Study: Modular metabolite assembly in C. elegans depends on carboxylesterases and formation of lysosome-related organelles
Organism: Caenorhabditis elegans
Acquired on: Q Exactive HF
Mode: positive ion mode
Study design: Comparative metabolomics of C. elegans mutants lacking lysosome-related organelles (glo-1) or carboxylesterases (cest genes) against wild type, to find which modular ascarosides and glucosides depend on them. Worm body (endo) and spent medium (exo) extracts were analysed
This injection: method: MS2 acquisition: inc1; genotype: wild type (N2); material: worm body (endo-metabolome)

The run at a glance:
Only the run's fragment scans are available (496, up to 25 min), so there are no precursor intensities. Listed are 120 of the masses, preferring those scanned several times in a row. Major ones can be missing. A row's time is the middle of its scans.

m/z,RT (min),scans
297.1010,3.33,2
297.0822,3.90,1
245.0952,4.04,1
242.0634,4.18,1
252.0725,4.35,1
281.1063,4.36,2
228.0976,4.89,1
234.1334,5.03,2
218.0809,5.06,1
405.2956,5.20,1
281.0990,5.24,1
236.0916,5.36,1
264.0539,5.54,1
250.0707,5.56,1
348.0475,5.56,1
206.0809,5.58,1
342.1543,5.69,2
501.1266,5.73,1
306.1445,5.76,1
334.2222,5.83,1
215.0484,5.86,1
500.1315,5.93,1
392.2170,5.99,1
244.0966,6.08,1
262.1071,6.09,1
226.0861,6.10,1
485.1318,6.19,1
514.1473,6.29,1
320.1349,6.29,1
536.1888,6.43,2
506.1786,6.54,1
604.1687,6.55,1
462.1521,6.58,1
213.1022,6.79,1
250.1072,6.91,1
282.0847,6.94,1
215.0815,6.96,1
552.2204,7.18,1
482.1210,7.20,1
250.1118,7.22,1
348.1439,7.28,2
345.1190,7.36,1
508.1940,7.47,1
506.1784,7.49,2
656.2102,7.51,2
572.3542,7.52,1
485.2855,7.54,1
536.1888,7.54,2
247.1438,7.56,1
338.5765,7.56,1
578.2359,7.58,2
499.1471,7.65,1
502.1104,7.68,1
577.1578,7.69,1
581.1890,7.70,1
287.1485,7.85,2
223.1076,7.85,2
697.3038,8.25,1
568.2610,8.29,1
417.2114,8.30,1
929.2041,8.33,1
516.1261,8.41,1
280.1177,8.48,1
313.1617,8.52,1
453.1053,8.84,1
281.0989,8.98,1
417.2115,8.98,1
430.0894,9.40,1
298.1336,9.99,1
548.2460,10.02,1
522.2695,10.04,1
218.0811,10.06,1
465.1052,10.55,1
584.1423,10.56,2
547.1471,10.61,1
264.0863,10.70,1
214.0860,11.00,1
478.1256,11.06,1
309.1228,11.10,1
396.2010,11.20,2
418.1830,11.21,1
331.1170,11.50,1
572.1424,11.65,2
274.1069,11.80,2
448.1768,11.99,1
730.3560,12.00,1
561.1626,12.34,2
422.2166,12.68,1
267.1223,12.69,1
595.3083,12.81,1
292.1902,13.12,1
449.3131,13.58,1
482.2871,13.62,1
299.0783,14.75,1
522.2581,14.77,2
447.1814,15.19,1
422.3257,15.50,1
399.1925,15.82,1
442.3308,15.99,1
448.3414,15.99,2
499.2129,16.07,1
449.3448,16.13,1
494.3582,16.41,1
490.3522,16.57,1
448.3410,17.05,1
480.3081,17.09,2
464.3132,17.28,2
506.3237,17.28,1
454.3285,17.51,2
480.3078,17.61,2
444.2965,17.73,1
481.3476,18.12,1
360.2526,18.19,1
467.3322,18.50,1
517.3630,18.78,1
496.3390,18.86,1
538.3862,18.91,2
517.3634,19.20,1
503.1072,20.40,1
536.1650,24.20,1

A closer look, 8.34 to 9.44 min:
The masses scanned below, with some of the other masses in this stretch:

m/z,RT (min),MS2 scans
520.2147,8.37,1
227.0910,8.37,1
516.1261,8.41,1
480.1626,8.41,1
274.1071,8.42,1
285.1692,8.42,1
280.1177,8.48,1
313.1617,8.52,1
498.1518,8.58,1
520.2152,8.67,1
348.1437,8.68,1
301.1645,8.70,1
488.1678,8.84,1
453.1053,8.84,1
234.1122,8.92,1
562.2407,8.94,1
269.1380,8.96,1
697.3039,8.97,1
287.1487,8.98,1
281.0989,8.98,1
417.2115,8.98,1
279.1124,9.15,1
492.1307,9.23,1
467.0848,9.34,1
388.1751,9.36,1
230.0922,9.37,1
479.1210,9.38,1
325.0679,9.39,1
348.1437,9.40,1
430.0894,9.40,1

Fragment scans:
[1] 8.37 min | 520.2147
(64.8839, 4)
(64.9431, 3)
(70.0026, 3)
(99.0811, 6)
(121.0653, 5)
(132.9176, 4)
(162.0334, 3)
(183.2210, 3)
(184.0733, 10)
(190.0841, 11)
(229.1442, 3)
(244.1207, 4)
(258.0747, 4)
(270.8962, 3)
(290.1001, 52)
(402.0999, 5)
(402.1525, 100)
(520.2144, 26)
Small ions: 121.0653 C8H9O+, 99.0811 C6H11O+. No confident formula. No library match.

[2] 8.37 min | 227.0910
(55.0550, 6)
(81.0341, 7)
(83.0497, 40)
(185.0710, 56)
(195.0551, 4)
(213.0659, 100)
Ion formula probably C11H15O5+. This spectrum alone may not be enough to confirm it. Much of the strong signal is not assigned to this ion.

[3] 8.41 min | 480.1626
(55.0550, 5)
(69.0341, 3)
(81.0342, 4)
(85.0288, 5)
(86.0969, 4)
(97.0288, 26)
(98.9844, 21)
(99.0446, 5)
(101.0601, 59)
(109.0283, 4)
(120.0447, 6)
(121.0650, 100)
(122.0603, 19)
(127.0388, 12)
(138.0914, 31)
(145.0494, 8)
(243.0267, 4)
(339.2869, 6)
Ranked ion formulas (unconfirmed): C19H31NO11P+ 0.56; C24H27NNaO8+ 0.30. If C19H31NO11P+: peaks explained: 145.0494 C6H9O4+, 127.0388 C6H7O3+, 121.0650 C8H9O+, 109.0283 C6H5O2+, 101.0601 C5H9O2+, 99.0446 C5H7O2+, 98.9844 H4O4P+, 97.0288 C5H5O2+, 85.0288 C4H5O2+, 55.0550 C4H7+. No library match.

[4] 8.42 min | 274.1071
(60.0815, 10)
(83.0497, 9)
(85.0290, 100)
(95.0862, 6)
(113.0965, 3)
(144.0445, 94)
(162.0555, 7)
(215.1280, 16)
Ion formula probably C15H16NO4+.
Peaks: 162.0555 C9H8NO2+; 144.0445 C9H6NO+; 95.0862 C7H11+; 85.0290 C4H5O2+; 83.0497 C5H7O+; 60.0815 C3H10N+

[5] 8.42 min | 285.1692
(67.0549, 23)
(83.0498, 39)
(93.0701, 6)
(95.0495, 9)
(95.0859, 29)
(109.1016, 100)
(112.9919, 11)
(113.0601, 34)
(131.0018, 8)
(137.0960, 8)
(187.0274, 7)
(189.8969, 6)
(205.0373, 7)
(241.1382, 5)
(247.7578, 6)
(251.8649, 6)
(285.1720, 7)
Ion formula C15H25O5+; adduct and structure open.
Peaks: 285.1720 C15H25O5+ precursor; 137.0960 C9H13O+; 113.0601 C6H9O2+; 109.1016 C8H13+; 95.0859 C7H11+; 95.0495 C6H7O+; 93.0701 C7H9+; 83.0498 C5H7O+; 67.0549 C5H7+

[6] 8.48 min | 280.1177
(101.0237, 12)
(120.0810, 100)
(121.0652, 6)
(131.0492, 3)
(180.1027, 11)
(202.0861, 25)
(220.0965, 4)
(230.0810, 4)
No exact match. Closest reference: 3-hydroxypentanoyl phenylalanine, CCC(O)CC(=O)NC(Cc1ccccc1)C(=O)O ([M+H]+ 266.1387), shifted by +13.9793 (+O -H2). So [M+H]+ of C14H17NO5. Likely change: CH2 oxidized to a carbonyl. The link is tentative.
Peaks: 202.0861 C12H12NO2+; 180.1027 C10H14NO2+; 131.0492 C9H7O+; 121.0652 C8H9O+; 120.0810 C8H10N+; 101.0237 C4H5O3+

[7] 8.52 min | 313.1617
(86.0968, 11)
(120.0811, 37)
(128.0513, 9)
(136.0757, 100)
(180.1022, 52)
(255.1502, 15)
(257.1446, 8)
Small ions: 86.0968 C5H12N+. No confident formula. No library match.

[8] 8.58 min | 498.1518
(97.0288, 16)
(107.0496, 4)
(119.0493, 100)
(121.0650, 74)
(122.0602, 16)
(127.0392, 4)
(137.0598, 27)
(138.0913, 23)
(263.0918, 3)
Small ions: 122.0602 C7H8NO+, 121.0650 C8H9O+, 97.0288 C5H5O2+. Ranked ion formulas (unconfirmed): C27H25NNaO7+ 0.31. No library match.

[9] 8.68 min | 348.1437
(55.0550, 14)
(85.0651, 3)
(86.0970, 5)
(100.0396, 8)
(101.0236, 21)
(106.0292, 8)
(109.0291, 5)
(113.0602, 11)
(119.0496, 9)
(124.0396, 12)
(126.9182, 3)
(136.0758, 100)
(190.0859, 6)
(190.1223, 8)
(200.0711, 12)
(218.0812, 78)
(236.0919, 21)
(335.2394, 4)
Ion formula probably C18H22NO6+.
Peaks: 236.0919 C12H14NO4+; 218.0812 C12H12NO3+; 200.0711 C12H10NO2+; 136.0758 C8H10NO+; 124.0396 C6H6NO2+; 119.0496 C8H7O+; 113.0602 C6H9O2+; 109.0291 C6H5O2+; 106.0292 C6H4NO+; 101.0236 C4H5O3+; 100.0396 C4H6NO2+; 86.0970 C5H12N+; 55.0550 C4H7+

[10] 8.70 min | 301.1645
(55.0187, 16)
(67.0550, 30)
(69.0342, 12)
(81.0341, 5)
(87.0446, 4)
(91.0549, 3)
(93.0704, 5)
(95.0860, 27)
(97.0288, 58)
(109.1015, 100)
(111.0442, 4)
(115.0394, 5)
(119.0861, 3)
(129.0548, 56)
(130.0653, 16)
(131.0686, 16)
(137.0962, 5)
Ion formula C15H25O6+; adduct and structure open.
Peaks: 137.0962 C9H13O+; 129.0548 C6H9O3+; 115.0394 C5H7O3+; 109.1015 C8H13+; 97.0288 C5H5O2+; 95.0860 C7H11+; 93.0704 C7H9+; 81.0341 C5H5O+; 69.0342 C4H5O+; 67.0550 C5H7+; 55.0187 C3H3O+

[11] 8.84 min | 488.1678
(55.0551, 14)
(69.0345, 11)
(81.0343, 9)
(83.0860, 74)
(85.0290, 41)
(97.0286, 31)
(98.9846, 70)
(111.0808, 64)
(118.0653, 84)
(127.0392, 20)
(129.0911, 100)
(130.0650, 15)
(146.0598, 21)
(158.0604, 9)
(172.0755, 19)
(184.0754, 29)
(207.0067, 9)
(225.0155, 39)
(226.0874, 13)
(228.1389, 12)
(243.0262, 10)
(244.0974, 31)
Small ions: 130.0650 C9H8N+, 127.0392 C6H7O3+, 118.0653 C8H8N+, 111.0808 C7H11O+, 97.0286 C5H5O2+, 85.0290 C4H5O2+, 83.0860 C6H11+, 81.0343 C5H5O+. Commonly read as 130.0650 (indole methylene), though other structures fit. No confident formula. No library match.

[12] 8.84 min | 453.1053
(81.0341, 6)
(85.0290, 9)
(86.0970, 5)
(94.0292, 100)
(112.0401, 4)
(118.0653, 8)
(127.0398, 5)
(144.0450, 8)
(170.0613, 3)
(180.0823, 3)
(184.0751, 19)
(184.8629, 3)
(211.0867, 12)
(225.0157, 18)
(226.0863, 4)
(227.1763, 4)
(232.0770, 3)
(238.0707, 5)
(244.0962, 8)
Ion formula C19H22N2O9P+; adduct and structure open.
Peaks: 225.0157 C8H5N2O6+; 211.0867 C13H11N2O+; 144.0450 C9H6NO+; 127.0398 C6H7O3+; 118.0653 C8H8N+; 112.0401 C5H6NO2+; 94.0292 C5H4NO+; 86.0970 C5H12N+; 85.0290 C4H5O2+; 81.0341 C5H5O+

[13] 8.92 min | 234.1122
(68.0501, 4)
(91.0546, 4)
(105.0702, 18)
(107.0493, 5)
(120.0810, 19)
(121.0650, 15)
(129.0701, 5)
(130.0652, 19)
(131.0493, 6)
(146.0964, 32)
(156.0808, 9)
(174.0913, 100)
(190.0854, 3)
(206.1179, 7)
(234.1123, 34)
Ion formula C13H16NO3+; adduct and structure open.
Peaks: 234.1123 C13H16NO3+ precursor; 206.1179 C12H16NO2+; 174.0913 C11H12NO+; 156.0808 C11H10N+; 146.0964 C10H12N+; 131.0493 C9H7O+; 130.0652 C9H8N+; 129.0701 C10H9+; 121.0650 C8H9O+; 120.0810 C8H10N+; 107.0493 C7H7O+; 105.0702 C8H9+; 68.0501 C4H6N+

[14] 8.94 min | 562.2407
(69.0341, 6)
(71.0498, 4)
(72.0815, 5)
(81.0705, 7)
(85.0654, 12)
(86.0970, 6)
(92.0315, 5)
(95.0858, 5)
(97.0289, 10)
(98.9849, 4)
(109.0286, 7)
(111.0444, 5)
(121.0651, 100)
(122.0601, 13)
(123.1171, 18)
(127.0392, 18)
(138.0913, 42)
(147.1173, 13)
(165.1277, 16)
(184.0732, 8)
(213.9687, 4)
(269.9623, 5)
Ranked ion formulas (unconfirmed): C25H41NO11P+ 0.71; C30H37NNaO8+ 0.27. If C25H41NO11P+: fragments: 184.0732 C5H15NO4P+, 165.1277 C11H17O+, 147.1173 C11H15+, 138.0913 C8H12NO+, 127.0392 C6H7O3+, 123.1171 C9H15+, 122.0601 C7H8NO+, 121.0651 C8H9O+, 111.0444 C6H7O2+, 109.0286 C6H5O2+, 98.9849 H4O4P+, 97.0289 C5H5O2+, 95.0858 C7H11+, 86.0970 C5H12N+, 85.0654 C5H9O+, 81.0705 C6H9+, 72.0815 C4H10N+, 71.0498 C4H7O+, 69.0341 C4H5O+. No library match.

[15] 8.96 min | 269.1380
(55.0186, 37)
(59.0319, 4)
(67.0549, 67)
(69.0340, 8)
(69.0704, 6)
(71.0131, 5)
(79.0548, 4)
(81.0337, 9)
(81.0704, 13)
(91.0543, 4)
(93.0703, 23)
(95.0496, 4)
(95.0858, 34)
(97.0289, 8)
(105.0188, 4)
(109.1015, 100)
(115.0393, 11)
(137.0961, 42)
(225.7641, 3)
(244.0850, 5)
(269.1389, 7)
Ion formula C14H21O5+; adduct and structure open.
Peaks: 269.1389 C14H21O5+ precursor; 137.0961 C9H13O+; 115.0393 C5H7O3+; 109.1015 C8H13+; 97.0289 C5H5O2+; 95.0858 C7H11+; 95.0496 C6H7O+; 93.0703 C7H9+; 81.0704 C6H9+; 81.0337 C5H5O+; 79.0548 C6H7+; 71.0131 C3H3O2+; 69.0704 C5H9+; 69.0340 C4H5O+; 67.0549 C5H7+; 55.0186 C3H3O+

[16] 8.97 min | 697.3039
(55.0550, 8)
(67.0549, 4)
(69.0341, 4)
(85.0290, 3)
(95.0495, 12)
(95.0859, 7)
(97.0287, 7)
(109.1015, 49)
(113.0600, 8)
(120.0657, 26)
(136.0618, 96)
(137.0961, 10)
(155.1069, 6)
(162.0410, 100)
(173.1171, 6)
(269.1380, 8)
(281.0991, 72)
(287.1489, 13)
Small ions: 155.1069 C9H15O2+, 120.0657 C4H10NO3+, 113.0600 C6H9O2+, 109.1015 C8H13+, 97.0287 C5H5O2+, 95.0859 C7H11+, 95.0495 C6H7O+, 55.0550 C4H7+. No confident formula. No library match.

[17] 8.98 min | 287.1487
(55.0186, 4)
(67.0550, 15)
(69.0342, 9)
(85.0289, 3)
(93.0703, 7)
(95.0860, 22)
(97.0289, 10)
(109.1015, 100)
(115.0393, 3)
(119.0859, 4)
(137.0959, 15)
Ion formula C14H23O6+; adduct and structure open.
Peaks: 137.0959 C9H13O+; 119.0859 C9H11+; 109.1015 C8H13+; 97.0289 C5H5O2+; 95.0860 C7H11+; 93.0703 C7H9+; 69.0342 C4H5O+; 67.0550 C5H7+

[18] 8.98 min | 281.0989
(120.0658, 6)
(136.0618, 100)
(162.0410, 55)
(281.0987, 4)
Likely formula C10H12N6O4 ([M+H]+, ion C10H13N6O4+).
Peaks: 281.0987 C10H13N6O4+ precursor; 162.0410 C6H4N5O+; 120.0658 C4H10NO3+
Structure candidates for C10H12N6O4 [M+H]+, most likely first: 3-hydroxy-2-(7H-purin-6-ylcarbamoylamino)butanoic acid, CC(O)C(NC(=O)Nc1ncnc2nc[nH]c12)C(=O)O (0.39); not listed (0.61)

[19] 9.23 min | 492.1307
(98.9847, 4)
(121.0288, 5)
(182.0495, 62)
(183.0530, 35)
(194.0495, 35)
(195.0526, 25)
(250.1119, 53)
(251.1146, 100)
Ranked ion formulas (unconfirmed): C21H27NNaO9S+ 0.18. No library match.

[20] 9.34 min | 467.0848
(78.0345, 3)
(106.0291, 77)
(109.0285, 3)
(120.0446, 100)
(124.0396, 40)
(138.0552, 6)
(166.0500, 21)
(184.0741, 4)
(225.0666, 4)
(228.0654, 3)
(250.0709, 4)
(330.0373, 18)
Likely formula C19H19N2O10P ([M+H]+, ion C19H20N2O10P+).
Peaks: 166.0500 C8H8NO3+; 138.0552 C7H8NO2+; 124.0396 C6H6NO2+; 120.0446 C7H6NO+; 106.0291 C6H4NO+

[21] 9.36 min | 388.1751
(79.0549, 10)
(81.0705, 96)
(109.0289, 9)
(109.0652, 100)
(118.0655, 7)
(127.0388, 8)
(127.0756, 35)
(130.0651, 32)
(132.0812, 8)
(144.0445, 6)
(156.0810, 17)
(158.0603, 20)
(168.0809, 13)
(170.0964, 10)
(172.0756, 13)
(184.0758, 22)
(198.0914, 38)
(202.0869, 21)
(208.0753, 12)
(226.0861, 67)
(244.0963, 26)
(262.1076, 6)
Ion formula C21H26NO6+; adduct and structure open.
Peaks: 262.1076 C14H16NO4+; 202.0869 C12H12NO2+; 198.0914 C13H12NO+; 184.0758 C12H10NO+; 172.0756 C11H10NO+; 170.0964 C12H12N+; 168.0809 C12H10N+; 158.0603 C10H8NO+; 156.0810 C11H10N+; 144.0445 C9H6NO+; 132.0812 C9H10N+; 130.0651 C9H8N+; 127.0756 C7H11O2+; 127.0388 C6H7O3+; 118.0655 C8H8N+; 109.0652 C7H9O+; 109.0289 C6H5O2+; 81.0705 C6H9+; 79.0549 C6H7+

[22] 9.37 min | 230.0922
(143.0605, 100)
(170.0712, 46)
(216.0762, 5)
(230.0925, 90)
Likely formula C12H11N3O2 ([M+H]+, ion C12H12N3O2+).
Peaks: 230.0925 C12H12N3O2+ precursor; 170.0712 C10H8N3+; 143.0605 C9H7N2+
Structure candidates for C12H11N3O2 [M+H]+, most likely first: methyl 6-anilinopyrimidine-4-carboxylate, COC(=O)c1cc(Nc2ccccc2)ncn1 (0.13); methyl 3-amino-6-phenylpyrazine-2-carboxylate, COC(=O)c1nc(-c2ccccc2)cnc1N (0.07); not listed (0.80)

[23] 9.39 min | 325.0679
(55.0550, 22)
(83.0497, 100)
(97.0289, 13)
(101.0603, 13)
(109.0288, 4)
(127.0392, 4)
Ranked ion formulas (unconfirmed): C11H18O9P+ 0.54; C16H14NaO6+ 0.23. Top candidate: [M+H]+ of C11H17O9P. If C11H18O9P+: fragments: 127.0392 C6H7O3+, 109.0288 C6H5O2+, 101.0603 C5H9O2+, 97.0289 C5H5O2+, 83.0497 C5H7O+, 55.0550 C4H7+. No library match.

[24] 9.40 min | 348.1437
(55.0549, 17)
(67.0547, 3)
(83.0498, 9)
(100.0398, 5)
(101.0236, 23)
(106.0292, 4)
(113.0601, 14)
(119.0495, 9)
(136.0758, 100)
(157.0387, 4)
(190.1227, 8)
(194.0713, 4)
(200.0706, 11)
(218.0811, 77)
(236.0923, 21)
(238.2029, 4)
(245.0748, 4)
Ion formula probably C18H22NO6+.
Peaks: 236.0923 C12H14NO4+; 218.0811 C12H12NO3+; 200.0706 C12H10NO2+; 190.1227 C12H16NO+; 136.0758 C8H10NO+; 119.0495 C8H7O+; 113.0601 C6H9O2+; 106.0292 C6H4NO+; 101.0236 C4H5O3+; 100.0398 C4H6NO2+; 83.0498 C5H7O+; 55.0549 C4H7+

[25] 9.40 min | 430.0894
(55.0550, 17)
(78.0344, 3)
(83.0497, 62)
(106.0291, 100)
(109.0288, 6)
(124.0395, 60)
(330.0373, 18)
Ranked ion formulas (unconfirmed): C22H17NNaO7+ 0.58. Top candidate: [M+Na]+ of C22H17NO7. If C22H17NNaO7+: fragment formulas: 330.0373 C17H9NNaO5+, 124.0395 C6H6NO2+, 109.0288 C6H5O2+, 106.0291 C6H4NO+, 83.0497 C5H7O+, 55.0550 C4H7+. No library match.

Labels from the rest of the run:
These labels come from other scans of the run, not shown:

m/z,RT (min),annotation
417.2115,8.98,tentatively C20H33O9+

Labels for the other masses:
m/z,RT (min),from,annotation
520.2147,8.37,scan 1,unknown
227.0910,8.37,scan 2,tentatively C11H15O5+ (the spectrum may be mixed)
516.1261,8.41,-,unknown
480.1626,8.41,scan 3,unknown
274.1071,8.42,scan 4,tentatively C15H16NO4+
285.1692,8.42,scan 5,C15H25O5+
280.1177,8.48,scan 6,probably C14H17NO5 [M+H]+
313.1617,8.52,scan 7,unknown
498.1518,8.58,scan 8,unknown
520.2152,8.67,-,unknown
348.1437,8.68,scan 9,tentatively C18H22NO6+
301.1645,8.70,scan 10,C15H25O6+
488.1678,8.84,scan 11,unknown
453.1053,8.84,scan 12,C19H22N2O9P+
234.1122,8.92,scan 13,C13H16NO3+
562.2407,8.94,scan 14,unknown
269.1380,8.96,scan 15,C14H21O5+
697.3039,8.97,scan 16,unknown
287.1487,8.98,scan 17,C14H23O6+
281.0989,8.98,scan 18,probably C10H12N6O4 [M+H]+
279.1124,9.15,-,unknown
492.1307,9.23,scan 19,unknown
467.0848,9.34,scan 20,probably C19H19N2O10P [M+H]+
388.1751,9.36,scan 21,C21H26NO6+
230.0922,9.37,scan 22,probably C12H11N3O2 [M+H]+
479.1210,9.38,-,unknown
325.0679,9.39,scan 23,unknown
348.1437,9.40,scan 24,tentatively C18H22NO6+
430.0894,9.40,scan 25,unknown